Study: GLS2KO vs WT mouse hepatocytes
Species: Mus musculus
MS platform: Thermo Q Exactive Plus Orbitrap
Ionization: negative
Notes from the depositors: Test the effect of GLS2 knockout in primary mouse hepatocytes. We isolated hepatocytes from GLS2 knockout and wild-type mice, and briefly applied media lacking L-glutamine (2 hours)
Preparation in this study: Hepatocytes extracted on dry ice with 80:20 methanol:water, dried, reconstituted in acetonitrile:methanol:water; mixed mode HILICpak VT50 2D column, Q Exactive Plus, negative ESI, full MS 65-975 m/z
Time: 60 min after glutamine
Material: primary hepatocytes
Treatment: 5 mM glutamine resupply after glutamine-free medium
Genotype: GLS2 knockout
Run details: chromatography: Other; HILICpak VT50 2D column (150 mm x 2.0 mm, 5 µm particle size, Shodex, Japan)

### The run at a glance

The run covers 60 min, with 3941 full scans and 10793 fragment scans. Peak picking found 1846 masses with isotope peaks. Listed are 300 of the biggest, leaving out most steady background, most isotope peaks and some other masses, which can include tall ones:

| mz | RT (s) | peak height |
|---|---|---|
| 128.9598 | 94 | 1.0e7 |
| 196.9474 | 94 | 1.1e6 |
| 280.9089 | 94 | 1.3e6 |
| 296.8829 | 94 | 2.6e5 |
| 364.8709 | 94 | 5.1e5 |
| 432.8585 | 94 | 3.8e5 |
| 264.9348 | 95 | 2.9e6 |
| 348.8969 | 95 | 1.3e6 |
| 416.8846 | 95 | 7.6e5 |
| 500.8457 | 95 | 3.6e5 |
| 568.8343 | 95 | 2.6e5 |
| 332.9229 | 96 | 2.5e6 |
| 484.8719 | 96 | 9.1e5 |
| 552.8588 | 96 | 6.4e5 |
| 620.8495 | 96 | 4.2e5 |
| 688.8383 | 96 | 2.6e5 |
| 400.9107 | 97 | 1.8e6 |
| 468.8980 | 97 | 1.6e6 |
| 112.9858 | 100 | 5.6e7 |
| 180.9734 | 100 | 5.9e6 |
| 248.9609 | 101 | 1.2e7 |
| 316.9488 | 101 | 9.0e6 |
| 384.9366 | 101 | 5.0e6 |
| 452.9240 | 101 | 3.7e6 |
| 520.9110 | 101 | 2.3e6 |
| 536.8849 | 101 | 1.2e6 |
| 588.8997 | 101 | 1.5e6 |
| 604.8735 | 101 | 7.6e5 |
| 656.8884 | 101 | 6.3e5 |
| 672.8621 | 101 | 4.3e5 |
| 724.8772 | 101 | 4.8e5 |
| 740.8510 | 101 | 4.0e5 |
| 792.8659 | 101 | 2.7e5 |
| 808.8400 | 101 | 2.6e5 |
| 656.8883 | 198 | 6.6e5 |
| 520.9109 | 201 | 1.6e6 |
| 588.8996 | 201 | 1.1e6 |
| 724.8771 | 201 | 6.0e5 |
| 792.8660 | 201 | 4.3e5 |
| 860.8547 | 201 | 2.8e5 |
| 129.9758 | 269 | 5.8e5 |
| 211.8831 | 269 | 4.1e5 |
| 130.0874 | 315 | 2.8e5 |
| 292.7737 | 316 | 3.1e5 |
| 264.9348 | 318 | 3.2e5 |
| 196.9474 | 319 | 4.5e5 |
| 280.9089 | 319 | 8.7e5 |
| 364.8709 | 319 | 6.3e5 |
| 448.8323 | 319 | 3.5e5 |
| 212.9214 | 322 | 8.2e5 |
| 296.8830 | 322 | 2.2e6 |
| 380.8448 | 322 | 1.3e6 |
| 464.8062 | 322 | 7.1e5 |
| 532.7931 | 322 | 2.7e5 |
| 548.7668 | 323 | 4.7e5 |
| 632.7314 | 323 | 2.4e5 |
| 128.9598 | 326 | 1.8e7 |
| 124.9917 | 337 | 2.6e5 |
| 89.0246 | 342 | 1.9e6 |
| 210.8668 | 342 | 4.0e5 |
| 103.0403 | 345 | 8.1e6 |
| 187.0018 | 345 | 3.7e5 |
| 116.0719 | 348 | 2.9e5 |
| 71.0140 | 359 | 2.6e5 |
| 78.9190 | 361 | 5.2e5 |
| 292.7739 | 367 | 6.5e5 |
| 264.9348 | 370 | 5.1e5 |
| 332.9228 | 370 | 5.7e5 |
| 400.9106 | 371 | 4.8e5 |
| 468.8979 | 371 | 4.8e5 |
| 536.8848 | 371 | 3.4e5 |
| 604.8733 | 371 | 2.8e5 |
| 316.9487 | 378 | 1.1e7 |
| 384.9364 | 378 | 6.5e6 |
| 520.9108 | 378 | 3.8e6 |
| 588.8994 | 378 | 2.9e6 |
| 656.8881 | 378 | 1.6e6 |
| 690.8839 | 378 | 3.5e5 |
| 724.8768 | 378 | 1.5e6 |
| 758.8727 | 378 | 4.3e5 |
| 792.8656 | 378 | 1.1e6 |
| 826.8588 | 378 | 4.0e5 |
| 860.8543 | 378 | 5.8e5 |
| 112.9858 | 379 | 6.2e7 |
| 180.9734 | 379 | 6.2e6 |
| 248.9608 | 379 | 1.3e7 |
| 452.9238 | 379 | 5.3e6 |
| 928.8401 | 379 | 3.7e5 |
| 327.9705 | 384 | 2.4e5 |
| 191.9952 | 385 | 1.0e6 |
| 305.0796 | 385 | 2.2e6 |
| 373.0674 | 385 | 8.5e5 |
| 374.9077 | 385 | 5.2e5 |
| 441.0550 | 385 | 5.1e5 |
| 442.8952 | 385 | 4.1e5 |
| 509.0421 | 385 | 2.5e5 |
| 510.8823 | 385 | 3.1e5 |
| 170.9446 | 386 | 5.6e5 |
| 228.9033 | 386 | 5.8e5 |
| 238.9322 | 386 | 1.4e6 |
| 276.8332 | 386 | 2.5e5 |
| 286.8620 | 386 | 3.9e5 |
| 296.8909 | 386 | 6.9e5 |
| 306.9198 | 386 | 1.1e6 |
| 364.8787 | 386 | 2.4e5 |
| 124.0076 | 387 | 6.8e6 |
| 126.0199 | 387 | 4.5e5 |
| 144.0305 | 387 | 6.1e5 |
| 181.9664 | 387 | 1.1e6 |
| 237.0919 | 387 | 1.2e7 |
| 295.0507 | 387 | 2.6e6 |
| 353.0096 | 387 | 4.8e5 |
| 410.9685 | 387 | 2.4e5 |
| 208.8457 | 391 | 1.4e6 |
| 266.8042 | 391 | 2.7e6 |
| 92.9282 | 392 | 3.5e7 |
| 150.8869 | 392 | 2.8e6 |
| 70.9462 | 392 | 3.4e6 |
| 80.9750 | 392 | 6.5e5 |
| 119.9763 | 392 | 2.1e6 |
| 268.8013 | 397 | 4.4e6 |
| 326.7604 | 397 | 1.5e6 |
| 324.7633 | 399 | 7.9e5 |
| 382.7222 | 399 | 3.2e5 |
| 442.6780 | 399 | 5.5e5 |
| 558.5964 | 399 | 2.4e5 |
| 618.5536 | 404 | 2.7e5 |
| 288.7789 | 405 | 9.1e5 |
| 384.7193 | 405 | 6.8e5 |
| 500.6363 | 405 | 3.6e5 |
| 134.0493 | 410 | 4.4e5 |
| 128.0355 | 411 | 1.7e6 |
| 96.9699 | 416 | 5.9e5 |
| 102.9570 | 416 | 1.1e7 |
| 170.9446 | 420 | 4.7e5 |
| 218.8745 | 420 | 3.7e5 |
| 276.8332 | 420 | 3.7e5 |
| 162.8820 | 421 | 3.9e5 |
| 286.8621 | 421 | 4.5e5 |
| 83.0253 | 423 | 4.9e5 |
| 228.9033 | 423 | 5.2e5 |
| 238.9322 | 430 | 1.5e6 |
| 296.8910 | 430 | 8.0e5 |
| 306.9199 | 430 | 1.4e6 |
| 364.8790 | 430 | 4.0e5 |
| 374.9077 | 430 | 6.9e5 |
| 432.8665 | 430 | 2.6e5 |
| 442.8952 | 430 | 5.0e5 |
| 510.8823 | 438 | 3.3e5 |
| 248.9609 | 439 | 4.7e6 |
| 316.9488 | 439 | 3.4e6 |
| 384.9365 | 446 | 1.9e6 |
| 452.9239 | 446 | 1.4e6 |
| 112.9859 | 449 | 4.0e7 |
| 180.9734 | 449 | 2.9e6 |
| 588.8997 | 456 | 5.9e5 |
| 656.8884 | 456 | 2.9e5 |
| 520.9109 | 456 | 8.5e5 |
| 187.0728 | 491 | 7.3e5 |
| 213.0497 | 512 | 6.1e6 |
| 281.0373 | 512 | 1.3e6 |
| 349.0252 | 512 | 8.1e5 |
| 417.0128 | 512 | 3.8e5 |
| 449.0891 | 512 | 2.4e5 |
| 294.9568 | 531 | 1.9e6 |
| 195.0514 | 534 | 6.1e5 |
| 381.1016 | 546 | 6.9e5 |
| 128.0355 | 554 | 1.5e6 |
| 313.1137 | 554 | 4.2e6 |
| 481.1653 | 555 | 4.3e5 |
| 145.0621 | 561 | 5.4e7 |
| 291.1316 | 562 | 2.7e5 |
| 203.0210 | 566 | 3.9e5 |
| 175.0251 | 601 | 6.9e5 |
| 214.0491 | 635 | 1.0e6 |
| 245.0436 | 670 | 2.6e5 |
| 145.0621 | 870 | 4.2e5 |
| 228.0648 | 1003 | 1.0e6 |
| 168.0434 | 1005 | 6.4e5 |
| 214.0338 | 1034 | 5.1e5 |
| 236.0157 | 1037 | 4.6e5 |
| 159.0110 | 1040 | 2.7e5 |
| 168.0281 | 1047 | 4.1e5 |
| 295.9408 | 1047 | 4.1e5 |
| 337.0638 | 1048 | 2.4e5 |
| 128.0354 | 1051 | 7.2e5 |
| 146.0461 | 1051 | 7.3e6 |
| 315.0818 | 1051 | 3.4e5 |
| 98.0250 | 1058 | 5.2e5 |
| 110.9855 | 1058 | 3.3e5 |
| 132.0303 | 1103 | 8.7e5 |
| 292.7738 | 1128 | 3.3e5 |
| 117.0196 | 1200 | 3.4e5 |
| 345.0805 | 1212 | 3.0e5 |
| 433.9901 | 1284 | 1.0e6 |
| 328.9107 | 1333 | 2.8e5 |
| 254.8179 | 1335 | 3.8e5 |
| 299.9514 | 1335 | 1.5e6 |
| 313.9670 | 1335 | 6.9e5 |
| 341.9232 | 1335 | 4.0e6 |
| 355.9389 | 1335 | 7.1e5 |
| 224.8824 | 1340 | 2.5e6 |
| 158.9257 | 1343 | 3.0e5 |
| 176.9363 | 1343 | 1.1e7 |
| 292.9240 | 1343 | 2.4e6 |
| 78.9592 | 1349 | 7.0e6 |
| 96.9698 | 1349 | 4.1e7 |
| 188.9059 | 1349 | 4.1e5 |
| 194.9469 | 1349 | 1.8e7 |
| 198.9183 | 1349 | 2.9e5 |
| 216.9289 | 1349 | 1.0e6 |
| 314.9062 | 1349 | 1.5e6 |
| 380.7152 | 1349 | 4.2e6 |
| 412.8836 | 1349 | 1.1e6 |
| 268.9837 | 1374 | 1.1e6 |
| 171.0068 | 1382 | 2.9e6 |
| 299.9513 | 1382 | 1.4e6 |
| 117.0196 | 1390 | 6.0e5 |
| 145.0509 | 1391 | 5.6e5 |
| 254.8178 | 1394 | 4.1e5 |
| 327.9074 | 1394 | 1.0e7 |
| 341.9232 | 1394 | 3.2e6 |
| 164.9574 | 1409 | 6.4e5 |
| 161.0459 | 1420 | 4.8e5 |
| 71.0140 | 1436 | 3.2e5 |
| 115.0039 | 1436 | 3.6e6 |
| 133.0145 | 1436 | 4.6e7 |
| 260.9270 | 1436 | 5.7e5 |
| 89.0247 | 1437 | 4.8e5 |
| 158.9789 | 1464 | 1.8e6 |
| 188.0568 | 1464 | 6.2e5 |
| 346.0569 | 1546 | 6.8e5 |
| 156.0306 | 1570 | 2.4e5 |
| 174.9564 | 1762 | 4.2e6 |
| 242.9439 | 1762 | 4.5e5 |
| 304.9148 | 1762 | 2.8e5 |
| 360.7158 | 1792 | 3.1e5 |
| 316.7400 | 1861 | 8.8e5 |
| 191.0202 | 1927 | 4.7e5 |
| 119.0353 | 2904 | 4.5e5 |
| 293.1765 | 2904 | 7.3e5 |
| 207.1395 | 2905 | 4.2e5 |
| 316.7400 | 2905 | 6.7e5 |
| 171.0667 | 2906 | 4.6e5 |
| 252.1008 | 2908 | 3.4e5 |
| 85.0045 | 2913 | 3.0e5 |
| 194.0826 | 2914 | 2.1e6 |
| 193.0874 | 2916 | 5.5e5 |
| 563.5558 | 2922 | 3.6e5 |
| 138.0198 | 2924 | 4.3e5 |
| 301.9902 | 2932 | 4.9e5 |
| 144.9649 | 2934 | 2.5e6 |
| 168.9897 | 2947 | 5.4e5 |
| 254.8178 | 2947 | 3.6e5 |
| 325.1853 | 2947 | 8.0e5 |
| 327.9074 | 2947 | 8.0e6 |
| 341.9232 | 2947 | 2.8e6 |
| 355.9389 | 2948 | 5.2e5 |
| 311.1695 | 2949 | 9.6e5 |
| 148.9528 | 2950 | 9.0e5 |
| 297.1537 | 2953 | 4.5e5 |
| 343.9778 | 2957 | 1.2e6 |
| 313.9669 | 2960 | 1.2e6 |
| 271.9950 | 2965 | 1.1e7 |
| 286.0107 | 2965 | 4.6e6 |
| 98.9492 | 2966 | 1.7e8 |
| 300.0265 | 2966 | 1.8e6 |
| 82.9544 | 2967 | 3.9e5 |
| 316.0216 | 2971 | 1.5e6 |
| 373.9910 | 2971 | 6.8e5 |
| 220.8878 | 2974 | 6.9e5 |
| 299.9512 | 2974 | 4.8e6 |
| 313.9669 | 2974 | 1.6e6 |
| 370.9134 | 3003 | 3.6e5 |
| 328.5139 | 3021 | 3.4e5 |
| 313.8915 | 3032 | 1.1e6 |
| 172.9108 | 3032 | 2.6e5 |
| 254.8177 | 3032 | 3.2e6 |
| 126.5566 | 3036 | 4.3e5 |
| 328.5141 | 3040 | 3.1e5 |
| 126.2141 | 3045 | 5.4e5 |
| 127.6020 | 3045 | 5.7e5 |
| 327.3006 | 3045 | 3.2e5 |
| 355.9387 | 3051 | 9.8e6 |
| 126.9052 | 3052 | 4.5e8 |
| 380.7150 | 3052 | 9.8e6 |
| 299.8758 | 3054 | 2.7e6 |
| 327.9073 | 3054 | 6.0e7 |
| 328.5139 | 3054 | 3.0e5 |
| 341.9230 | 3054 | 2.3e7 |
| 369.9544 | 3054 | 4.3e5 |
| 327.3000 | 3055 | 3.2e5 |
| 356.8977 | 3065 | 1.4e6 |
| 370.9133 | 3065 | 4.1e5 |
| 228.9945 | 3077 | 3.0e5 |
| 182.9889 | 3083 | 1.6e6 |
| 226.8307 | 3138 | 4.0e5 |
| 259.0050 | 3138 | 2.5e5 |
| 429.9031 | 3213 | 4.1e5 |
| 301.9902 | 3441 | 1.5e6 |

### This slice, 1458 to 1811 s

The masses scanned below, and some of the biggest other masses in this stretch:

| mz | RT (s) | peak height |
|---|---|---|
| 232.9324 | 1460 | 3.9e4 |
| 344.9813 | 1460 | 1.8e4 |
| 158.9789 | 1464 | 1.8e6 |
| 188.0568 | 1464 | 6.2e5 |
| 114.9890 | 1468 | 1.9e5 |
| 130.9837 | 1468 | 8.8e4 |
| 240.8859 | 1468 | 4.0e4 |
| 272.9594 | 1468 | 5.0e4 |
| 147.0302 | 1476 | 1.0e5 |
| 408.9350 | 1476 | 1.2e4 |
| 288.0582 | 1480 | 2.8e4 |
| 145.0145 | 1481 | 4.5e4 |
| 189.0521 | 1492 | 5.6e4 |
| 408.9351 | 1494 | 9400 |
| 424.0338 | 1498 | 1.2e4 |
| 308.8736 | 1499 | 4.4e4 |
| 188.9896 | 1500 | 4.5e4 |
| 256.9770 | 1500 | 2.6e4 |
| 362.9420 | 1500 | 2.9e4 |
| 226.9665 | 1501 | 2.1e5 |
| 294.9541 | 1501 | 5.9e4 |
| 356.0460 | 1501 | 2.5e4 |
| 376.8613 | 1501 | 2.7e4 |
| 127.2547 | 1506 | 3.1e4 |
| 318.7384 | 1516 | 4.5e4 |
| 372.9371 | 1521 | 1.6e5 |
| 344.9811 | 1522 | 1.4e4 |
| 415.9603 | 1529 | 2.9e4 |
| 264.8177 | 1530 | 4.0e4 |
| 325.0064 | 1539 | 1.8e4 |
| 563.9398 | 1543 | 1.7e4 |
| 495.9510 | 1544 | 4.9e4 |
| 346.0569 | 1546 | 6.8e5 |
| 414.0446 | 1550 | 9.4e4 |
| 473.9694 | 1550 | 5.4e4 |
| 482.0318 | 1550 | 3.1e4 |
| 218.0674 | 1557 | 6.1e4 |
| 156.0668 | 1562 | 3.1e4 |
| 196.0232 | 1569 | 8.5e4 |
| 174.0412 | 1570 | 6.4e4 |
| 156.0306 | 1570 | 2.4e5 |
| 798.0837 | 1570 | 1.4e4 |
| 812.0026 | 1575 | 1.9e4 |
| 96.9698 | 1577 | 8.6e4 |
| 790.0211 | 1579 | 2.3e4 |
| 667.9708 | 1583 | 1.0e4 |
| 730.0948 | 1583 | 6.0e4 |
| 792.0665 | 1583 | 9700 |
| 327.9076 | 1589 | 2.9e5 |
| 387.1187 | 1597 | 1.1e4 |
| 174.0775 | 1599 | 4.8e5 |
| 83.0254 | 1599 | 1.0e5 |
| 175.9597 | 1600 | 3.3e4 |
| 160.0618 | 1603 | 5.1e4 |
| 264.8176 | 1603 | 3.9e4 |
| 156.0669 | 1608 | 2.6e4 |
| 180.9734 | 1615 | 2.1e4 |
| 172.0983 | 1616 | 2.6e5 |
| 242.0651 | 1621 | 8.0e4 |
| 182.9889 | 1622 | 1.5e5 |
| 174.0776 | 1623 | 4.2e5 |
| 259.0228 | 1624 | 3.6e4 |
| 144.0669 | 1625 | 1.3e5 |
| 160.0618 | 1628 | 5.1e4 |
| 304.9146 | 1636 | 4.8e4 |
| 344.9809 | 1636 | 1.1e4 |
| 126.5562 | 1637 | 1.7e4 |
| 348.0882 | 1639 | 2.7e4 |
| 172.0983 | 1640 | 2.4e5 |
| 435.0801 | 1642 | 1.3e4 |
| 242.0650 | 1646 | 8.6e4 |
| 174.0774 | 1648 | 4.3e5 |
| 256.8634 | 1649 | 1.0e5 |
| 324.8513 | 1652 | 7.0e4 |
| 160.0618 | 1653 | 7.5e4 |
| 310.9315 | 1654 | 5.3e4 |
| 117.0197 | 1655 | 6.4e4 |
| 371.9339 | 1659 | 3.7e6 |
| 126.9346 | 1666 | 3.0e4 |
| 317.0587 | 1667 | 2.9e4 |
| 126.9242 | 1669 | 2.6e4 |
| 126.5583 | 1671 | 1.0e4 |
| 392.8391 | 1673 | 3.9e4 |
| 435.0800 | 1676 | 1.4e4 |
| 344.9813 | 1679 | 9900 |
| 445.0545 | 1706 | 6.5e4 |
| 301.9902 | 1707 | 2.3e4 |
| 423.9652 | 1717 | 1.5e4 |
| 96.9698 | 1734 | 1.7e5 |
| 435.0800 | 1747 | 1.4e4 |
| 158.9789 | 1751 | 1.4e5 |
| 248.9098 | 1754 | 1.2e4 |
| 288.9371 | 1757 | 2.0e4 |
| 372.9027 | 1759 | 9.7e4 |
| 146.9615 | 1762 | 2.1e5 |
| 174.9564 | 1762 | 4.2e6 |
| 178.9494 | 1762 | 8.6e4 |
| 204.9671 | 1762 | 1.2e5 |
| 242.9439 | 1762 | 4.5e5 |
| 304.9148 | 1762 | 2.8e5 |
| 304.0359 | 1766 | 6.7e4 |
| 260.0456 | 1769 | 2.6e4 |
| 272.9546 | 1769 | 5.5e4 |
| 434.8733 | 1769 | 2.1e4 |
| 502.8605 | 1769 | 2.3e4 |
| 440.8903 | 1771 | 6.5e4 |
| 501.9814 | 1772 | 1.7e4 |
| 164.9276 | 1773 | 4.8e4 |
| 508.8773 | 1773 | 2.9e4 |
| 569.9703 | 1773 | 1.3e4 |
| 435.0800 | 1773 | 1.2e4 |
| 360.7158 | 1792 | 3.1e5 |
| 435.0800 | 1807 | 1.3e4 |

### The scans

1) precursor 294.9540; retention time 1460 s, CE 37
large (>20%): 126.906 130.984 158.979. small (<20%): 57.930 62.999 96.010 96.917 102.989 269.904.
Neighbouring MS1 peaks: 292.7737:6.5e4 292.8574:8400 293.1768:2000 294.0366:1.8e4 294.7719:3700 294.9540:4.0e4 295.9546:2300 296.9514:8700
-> Likely inorganic or metal-containing ion.

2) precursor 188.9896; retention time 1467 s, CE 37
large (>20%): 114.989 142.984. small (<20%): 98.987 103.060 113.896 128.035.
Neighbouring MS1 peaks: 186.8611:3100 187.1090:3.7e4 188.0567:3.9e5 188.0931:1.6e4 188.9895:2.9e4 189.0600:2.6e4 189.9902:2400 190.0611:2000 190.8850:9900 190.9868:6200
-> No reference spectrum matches. No confident formula. Mass differences fit CH2O2 to 142.984, C2H2O3 to 114.989.

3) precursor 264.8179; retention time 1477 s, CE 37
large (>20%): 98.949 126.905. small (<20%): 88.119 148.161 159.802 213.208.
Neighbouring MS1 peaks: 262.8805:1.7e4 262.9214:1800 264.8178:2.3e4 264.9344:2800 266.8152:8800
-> Likely inorganic or metal-containing ion.

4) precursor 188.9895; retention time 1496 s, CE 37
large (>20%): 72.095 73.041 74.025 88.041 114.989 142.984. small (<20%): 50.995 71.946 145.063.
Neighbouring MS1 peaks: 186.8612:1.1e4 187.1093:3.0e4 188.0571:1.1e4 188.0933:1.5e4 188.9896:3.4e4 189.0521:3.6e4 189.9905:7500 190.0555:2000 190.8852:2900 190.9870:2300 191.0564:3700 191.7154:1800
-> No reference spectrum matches. No confident formula. Mass differences fit CH2O2 to 142.984, C2H2O3 to 114.989. The spectrum may be mixed.

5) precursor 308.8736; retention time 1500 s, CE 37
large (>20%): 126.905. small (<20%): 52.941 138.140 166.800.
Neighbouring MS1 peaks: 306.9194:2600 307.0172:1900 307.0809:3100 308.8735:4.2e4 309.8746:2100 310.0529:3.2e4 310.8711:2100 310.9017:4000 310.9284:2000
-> Likely inorganic or metal-containing ion.

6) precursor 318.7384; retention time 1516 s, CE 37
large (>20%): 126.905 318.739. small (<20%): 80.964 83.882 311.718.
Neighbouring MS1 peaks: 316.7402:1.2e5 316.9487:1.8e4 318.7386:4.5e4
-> Likely inorganic or metal-containing ion.

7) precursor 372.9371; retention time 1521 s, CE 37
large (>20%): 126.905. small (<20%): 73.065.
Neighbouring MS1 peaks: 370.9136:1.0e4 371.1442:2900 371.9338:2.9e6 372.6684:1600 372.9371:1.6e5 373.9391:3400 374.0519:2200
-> Likely inorganic or metal-containing ion.

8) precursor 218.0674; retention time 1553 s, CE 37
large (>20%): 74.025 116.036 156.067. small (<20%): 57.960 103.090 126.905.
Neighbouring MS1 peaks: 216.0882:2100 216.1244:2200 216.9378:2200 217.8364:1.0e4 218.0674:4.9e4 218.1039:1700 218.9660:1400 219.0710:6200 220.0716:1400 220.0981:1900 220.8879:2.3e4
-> Assigned product ions: 156.067 C7H10NO3-, 116.036 C4H6NO3-, 74.025 C2H4NO2-. C8H12NO6-; most likely C8H13NO6 as [M-H]-. No structure assigned.
Ranked candidates for C8H13NO6 [M-H]-: CC(O)(CC(=O)O)CC(=O)NCC(=O)O, p=0.13; none of these, p=0.87

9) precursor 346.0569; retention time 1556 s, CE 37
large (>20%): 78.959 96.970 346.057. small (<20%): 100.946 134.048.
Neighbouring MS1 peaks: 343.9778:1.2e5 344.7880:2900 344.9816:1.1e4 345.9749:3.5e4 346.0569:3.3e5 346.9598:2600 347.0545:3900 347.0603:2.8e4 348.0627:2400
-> Marker ions: 134.048 deprotonated adenine, 96.970 dihydrogen phosphate, 78.959 metaphosphate. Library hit: adenosine 5'-monophosphate; C10H14N5O7P; [M-H]-; Nc1ncnc2c1ncn2C1OC(COP(=O)(O)O)C(O)C1O. Alternative with the same formula: 3'-AMP (Nc1ncnc2c1ncn2C1OC(CO)C(OP(=O)(O)O)C1O). Belongs to Nucleosides, nucleotides, and analogues / Purine nucleotides.

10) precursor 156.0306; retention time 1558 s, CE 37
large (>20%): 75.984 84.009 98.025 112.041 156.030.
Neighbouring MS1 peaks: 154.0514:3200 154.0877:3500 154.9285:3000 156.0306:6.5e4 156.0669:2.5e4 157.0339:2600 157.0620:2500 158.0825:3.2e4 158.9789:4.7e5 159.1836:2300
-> Peaks explained: 112.041 C5H6NO2-, 98.025 C4H4NO2-, 84.009 C3H2NO2-. C6H6NO4-; most likely C6H7NO4 as [M-H]-. No structure assigned.
Ranked candidates for C6H7NO4 [M-H]-: 2-(2,5-dioxopyrrolidin-1-yl)acetic acid, O=C(O)CN1C(=O)CCC1=O, p=0.48; 3-(5-oxo-2H-1,2-oxazol-3-yl)propanoic acid, O=C(O)CCc1cc(=O)o[nH]1, p=0.14; 2-(2- Carboxyethyl)-3-isoxazolin-5-one, O=C(O)CCn1ccc(=O)o1, p=0.05; none of these, p=0.33

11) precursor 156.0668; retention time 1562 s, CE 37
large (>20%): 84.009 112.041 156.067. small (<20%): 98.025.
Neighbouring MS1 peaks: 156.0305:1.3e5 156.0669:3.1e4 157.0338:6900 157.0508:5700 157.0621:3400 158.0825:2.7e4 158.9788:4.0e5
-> Peaks explained: 112.041 C5H6NO2-, 98.025 C4H4NO2-, 84.009 C3H2NO2-. C7H10NO3-; most likely C7H11NO3 as [M-H]-. No structure assigned. The spectrum may be mixed.

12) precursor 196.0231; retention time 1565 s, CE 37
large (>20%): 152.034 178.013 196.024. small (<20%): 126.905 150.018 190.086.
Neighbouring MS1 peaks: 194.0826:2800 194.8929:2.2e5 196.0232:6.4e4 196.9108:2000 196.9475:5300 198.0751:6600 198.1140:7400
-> The ion is C6H7NNaO5-. Likely class: Carboxylic acids and derivatives. Another ion of the same compound would help confirm this.

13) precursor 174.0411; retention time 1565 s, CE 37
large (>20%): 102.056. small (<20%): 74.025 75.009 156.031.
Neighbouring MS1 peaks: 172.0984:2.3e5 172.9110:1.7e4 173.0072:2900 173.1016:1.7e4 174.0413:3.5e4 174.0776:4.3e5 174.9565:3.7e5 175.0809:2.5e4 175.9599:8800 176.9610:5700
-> Fragment formulas: 102.056 C4H8NO2-, 75.009 C2H3O3-. The ion is C6H8NO5-. Likely class: Carboxylic acids and derivatives.

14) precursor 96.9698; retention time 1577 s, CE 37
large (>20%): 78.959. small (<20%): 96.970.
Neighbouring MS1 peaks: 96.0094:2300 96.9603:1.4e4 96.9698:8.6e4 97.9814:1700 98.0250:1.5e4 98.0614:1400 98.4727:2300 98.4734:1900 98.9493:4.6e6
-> Tentative composition CH2ClO3-. A better scan would help confirm this.

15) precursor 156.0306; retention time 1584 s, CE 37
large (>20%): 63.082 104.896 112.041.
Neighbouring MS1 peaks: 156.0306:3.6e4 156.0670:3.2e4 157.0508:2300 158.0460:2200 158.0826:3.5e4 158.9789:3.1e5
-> The ion is C6H6NO4-.

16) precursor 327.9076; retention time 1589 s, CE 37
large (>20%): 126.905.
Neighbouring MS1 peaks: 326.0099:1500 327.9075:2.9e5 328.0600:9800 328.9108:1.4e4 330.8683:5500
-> Likely inorganic or metal-containing ion.

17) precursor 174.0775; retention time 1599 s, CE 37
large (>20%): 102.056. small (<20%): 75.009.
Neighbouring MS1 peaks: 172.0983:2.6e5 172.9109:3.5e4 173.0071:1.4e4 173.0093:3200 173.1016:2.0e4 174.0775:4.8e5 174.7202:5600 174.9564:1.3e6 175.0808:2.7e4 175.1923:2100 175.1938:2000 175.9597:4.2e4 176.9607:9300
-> Assigned product ions: 102.056 C4H8NO2-, 75.009 C2H3O3-. C7H12NO4-; most likely C7H13NO4 as [M-H]-. No structure assigned. Likely class: Carboxylic acids and derivatives.

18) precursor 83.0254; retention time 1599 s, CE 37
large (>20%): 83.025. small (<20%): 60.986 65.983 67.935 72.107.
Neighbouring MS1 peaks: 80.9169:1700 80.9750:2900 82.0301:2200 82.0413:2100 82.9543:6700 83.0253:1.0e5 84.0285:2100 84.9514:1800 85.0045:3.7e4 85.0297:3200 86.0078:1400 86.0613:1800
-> Tentative composition C3H3N2O-.

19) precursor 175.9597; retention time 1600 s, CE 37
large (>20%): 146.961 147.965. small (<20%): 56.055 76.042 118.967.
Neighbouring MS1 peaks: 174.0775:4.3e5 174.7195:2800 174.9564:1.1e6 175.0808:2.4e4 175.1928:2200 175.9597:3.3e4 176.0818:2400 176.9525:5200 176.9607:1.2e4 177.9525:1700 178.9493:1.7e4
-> Likely inorganic or metal-containing ion.

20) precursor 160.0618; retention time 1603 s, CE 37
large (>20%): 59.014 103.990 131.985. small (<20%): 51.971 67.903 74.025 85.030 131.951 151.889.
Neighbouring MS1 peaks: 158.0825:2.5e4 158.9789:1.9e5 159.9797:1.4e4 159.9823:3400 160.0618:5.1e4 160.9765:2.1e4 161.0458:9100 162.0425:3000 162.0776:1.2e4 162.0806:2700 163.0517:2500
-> Assigned ions: 74.025 C2H4NO2-, 59.014 C2H3O2-. The ion is C6H10NO4-.

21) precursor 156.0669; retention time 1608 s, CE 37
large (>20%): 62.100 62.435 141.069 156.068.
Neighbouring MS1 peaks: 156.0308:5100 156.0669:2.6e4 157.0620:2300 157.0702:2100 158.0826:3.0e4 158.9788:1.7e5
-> The ion is C7H10NO3-. Another ion of the same compound would help confirm this. Some main peaks are unassigned, so the spectrum may be mixed.

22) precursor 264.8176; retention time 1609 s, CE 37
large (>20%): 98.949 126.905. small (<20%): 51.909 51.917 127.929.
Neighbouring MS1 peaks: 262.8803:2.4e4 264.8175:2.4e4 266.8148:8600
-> Likely inorganic or metal-containing ion.

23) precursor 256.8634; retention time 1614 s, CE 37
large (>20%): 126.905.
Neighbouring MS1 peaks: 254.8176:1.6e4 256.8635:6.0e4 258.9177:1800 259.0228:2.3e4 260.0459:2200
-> Likely inorganic or metal-containing ion.

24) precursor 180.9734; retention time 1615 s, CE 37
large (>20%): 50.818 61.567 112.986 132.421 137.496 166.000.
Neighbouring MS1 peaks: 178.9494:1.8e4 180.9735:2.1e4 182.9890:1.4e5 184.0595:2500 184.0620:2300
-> Tentative composition C3HF3NaO4-. Another ion of the same compound would help confirm this. Some main peaks are unassigned, so the spectrum may be mixed.

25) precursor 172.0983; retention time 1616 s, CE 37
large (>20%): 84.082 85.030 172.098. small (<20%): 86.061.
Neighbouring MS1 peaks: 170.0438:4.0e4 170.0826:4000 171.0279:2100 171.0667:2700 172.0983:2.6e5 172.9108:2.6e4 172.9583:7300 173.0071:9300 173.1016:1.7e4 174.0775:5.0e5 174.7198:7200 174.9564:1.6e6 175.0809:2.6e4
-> Fragment formulas: 86.061 C4H8NO-, 85.030 C4H5O2-, 84.082 C5H10N-. C8H14NO3-; most likely C8H15NO3 as [M-H]-. No structure assigned.
Ranked candidates for C8H15NO3 [M-H]-: CC(C)(C(=O)O)N1CCOCC1, p=0.33; none of these, p=0.67

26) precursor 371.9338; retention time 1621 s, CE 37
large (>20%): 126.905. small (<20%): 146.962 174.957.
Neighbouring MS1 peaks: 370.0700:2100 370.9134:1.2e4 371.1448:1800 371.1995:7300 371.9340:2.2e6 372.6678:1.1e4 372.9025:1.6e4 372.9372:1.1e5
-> Likely inorganic or metal-containing ion.

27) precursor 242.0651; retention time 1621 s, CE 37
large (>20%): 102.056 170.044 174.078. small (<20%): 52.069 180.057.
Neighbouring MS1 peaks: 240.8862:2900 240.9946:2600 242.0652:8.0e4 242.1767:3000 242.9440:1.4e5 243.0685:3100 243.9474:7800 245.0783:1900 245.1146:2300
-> C8H13NNaO6-; most likely C7H13NO4 as [M-H+HCOONa]-. No structure assigned. Another ion of the same compound would help confirm this.

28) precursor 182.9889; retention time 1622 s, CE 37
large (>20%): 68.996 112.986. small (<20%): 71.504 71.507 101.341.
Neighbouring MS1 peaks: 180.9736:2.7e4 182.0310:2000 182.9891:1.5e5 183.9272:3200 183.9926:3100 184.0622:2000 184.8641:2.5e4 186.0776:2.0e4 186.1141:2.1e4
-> Assigned product ions: 112.986 C2F3O2-, 68.996 CF3-. The ion is C3HF6O2-.

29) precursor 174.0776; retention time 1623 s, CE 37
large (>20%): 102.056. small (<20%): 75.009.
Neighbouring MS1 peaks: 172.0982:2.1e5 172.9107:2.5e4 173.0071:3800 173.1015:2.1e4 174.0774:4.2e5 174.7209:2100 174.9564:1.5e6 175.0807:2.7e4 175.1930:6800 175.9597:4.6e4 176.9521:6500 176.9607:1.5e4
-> Fragments: 102.056 C4H8NO2-, 75.009 C2H3O3-. C7H12NO4-; most likely C7H13NO4 as [M-H]-. No structure assigned. Likely class: Carboxylic acids and derivatives.

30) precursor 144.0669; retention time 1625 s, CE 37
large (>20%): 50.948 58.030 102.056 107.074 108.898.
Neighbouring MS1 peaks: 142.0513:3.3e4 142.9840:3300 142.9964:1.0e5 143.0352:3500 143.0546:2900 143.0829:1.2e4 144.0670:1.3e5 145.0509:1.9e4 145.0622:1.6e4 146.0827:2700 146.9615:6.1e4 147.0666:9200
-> Fragments: 102.056 C4H8NO2-, 58.030 C2H4NO-. C6H10NO3-; most likely C6H11NO3 as [M-H]-. No structure assigned.
Ranked candidates for C6H11NO3 [M-H]-: 4-acetamidobutanoate, CC(=O)NCCCC(=O)O, p=0.11; 3-acetamidobutanoic acid, CC(=O)NC(C)CC(=O)O, p=0.07; 2-acetamidobutanoic acid, CCC(NC(C)=O)C(=O)O, p=0.04; none of these, p=0.78

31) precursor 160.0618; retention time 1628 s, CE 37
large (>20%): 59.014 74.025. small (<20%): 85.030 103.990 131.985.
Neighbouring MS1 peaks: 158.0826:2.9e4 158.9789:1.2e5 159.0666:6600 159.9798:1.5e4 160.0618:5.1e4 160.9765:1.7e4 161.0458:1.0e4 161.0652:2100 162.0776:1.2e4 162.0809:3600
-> The ion is C6H10NO4-.

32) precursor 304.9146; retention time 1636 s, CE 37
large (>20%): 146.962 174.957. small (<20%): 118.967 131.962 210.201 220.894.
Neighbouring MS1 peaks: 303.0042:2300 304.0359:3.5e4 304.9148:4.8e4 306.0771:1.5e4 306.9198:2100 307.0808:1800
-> Likely inorganic or metal-containing ion. A better scan would help confirm this.

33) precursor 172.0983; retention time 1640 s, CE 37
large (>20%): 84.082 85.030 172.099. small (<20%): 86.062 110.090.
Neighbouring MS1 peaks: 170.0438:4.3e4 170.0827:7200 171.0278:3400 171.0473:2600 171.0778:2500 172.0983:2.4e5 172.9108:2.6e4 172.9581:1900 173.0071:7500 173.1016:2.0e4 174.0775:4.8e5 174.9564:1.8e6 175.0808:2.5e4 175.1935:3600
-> Fragments: 86.062 C4H8NO-, 85.030 C4H5O2-, 84.082 C5H10N-. The ion is C8H14NO3-.

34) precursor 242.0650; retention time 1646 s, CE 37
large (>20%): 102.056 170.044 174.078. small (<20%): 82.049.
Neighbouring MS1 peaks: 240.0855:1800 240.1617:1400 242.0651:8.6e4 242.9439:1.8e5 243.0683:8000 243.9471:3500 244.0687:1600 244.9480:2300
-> C8H13NNaO6-; most likely C7H13NO4 as [M-H+HCOONa]-. No structure assigned. Likely class: Carboxylic acids and derivatives. Another ion of the same compound would help confirm this.

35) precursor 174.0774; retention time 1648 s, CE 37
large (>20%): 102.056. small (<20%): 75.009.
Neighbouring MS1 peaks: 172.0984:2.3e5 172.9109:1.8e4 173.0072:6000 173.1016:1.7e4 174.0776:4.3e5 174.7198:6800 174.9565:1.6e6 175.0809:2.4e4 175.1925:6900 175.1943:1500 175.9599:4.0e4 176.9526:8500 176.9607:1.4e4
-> Peaks explained: 102.056 C4H8NO2-, 75.009 C2H3O3-. C7H12NO4-; most likely C7H13NO4 as [M-H]-. No structure assigned. Likely class: Carboxylic acids and derivatives.

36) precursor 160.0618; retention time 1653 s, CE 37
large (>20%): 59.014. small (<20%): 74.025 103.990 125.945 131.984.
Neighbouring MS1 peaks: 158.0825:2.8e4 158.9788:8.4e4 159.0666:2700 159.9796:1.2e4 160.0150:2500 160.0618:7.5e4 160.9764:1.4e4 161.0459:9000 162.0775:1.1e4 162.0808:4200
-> Assigned product ions: 74.025 C2H4NO2-, 59.014 C2H3O2-. The ion is C6H10NO4-.

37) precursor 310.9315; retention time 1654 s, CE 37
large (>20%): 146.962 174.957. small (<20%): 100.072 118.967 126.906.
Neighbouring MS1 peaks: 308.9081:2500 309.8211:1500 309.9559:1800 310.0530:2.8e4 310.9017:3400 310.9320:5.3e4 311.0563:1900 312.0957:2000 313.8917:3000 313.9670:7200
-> Likely inorganic or metal-containing ion. A better scan would help confirm this.

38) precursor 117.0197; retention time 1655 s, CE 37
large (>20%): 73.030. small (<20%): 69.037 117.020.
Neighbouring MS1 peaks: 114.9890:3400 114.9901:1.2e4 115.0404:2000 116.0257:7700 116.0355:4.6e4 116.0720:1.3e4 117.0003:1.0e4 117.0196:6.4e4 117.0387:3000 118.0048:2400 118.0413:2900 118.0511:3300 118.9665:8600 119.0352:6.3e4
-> The ion is C4H5O4-.

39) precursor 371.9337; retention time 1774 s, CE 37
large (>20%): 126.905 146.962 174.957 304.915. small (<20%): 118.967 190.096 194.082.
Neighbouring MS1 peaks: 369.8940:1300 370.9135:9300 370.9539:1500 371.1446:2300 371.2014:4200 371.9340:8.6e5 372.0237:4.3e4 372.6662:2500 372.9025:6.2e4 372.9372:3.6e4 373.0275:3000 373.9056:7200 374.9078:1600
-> Likely inorganic or metal-containing ion.

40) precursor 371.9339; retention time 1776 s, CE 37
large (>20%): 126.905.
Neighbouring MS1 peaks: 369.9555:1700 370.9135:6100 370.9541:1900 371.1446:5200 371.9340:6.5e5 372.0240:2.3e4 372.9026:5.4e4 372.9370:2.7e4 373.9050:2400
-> Likely inorganic or metal-containing ion. A better scan would help confirm this.

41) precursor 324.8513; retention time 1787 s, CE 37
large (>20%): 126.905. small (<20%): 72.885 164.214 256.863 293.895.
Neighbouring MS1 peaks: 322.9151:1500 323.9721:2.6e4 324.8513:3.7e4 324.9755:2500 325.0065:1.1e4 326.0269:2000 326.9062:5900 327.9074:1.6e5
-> Likely inorganic or metal-containing ion.

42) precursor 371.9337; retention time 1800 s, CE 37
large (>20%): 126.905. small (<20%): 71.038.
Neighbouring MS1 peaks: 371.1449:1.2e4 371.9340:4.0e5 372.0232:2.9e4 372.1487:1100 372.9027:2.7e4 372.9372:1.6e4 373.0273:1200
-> Likely inorganic or metal-containing ion. A better scan would help confirm this.

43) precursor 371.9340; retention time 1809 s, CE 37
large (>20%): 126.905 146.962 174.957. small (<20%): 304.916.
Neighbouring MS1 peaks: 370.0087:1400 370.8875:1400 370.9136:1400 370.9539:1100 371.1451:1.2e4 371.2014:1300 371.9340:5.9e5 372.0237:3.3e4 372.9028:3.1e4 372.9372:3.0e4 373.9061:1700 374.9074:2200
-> Likely inorganic or metal-containing ion.

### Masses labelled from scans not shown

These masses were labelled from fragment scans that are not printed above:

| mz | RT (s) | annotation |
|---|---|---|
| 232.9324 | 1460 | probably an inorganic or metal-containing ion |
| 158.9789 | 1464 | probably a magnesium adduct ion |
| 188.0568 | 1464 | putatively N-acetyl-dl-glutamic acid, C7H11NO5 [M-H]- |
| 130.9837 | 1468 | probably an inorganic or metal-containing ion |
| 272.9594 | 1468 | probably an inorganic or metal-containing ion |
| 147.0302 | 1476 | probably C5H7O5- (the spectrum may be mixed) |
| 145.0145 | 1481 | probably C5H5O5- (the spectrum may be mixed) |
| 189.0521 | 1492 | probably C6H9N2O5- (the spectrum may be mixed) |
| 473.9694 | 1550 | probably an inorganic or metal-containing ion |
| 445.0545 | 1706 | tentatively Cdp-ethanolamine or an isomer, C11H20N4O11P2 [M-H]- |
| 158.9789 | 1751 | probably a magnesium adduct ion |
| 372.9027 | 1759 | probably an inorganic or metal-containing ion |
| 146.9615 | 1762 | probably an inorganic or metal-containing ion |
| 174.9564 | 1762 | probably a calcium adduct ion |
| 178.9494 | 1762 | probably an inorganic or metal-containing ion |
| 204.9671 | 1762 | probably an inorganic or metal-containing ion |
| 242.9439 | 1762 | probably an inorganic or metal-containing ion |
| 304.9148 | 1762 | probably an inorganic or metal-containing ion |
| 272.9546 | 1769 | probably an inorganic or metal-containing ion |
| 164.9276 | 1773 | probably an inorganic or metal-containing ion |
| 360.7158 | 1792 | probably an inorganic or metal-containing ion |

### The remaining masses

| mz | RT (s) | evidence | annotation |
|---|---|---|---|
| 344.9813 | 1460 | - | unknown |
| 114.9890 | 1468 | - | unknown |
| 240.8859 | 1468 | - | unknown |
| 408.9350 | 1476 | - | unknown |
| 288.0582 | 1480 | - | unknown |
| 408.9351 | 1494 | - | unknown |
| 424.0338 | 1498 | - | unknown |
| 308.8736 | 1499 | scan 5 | probably an inorganic or metal-containing ion |
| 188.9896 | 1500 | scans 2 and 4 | unknown |
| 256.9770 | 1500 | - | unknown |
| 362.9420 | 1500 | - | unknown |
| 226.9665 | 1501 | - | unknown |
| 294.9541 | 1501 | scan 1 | probably an inorganic or metal-containing ion |
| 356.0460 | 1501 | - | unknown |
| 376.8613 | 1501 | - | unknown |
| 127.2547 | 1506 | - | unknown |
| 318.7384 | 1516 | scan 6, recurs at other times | probably an inorganic or metal-containing ion (perhaps background, or a peak's tail) |
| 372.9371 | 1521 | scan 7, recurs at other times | probably an inorganic or metal-containing ion (perhaps background, or a peak's tail) |
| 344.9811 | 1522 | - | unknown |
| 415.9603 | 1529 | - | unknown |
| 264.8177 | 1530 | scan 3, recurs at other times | probably an inorganic or metal-containing ion (perhaps background, or a peak's tail) |
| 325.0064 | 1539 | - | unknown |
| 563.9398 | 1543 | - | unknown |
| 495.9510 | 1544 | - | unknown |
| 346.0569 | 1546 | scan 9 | putatively adenosine 5'-monophosphate or an isomer, C10H14N5O7P [M-H]- |
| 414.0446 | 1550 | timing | probably [M-H+HCOONa]- of the molecule that gives 346.0569 (putatively adenosine 5'-monophosphate or an isomer) |
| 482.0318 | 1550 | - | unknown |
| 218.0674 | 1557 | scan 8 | probably C8H13NO6 [M-H]- |
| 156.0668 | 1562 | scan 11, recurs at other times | probably C7H11NO3 [M-H]- (the spectrum may be mixed) (perhaps background, or a peak's tail) |
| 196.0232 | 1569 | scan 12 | probably C6H7NNaO5- |
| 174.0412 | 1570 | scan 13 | C6H8NO5- |
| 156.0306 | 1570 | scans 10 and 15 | probably C6H7NO4 [M-H]- |
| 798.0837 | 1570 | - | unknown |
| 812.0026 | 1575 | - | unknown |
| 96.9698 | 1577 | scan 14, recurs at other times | tentatively CH2ClO3- (perhaps background, or a peak's tail) |
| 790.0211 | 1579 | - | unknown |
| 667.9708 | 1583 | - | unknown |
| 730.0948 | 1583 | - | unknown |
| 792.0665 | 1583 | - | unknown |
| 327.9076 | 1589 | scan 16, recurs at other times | probably an inorganic or metal-containing ion (perhaps background, or a peak's tail) |
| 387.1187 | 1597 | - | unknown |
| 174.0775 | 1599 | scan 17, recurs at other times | probably C7H13NO4 [M-H]- (perhaps background, or a peak's tail) |
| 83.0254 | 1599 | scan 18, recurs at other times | tentatively C3H3N2O- (perhaps background, or a peak's tail) |
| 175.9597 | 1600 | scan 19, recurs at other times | probably an inorganic or metal-containing ion (perhaps background, or a peak's tail) |
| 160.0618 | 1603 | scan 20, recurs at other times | C6H10NO4- (perhaps background, or a peak's tail) |
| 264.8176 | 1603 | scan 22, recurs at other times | probably an inorganic or metal-containing ion (perhaps background, or a peak's tail) |
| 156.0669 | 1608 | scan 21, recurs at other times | probably C7H10NO3- (the spectrum may be mixed) (perhaps background, or a peak's tail) |
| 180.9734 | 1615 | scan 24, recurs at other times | tentatively C3HF3NaO4- (the spectrum may be mixed) (perhaps background, or a peak's tail) |
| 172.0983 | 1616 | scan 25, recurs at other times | probably C8H15NO3 [M-H]- (perhaps background, or a peak's tail) |
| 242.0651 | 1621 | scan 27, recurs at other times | probably C7H13NO4 [M-H+HCOONa]- (perhaps background, or a peak's tail) |
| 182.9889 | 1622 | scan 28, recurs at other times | C3HF6O2- (perhaps background, or a peak's tail) |
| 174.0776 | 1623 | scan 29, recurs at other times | probably C7H13NO4 [M-H]- (perhaps background, or a peak's tail) |
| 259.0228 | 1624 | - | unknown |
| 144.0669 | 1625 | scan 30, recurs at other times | probably C6H11NO3 [M-H]- (perhaps background, or a peak's tail) |
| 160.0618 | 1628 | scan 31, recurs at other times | C6H10NO4- (perhaps background, or a peak's tail) |
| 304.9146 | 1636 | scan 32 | probably an inorganic or metal-containing ion |
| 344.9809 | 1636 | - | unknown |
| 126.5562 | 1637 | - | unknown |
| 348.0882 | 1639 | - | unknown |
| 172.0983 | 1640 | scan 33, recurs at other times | C8H14NO3- (perhaps background, or a peak's tail) |
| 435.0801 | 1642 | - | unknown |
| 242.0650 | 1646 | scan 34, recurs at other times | probably C7H13NO4 [M-H+HCOONa]- (perhaps background, or a peak's tail) |
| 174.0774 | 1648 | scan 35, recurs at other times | probably C7H13NO4 [M-H]- (perhaps background, or a peak's tail) |
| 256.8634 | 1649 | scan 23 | probably an inorganic or metal-containing ion |
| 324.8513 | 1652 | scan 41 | probably an inorganic or metal-containing ion |
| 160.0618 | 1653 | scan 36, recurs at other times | C6H10NO4- (perhaps background, or a peak's tail) |
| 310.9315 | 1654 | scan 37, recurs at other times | probably an inorganic or metal-containing ion (perhaps background, or a peak's tail) |
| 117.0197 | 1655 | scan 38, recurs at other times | C4H5O4- (perhaps background, or a peak's tail) |
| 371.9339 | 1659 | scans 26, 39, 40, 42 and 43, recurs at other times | probably an inorganic or metal-containing ion (perhaps background, or a peak's tail) |
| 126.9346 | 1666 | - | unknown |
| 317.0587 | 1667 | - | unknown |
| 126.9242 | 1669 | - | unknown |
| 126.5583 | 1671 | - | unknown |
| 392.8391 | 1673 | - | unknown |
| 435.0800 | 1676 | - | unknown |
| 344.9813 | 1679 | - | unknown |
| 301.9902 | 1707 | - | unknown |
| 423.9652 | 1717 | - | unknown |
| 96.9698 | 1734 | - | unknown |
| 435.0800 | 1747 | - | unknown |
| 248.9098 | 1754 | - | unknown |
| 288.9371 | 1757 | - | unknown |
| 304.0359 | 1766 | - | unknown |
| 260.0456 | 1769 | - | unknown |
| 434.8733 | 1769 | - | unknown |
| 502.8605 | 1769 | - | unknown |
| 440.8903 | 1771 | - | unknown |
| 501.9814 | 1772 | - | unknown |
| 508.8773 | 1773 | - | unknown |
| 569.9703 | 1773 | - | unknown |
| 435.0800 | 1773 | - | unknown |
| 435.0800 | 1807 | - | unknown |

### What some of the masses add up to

- At 1546 s, 2 masses probably come from one molecule, putatively adenosine 5'-monophosphate or an isomer (C10H14N5O7P): 346.0569 [M-H]- and 414.0446 [M-H+HCOONa]-.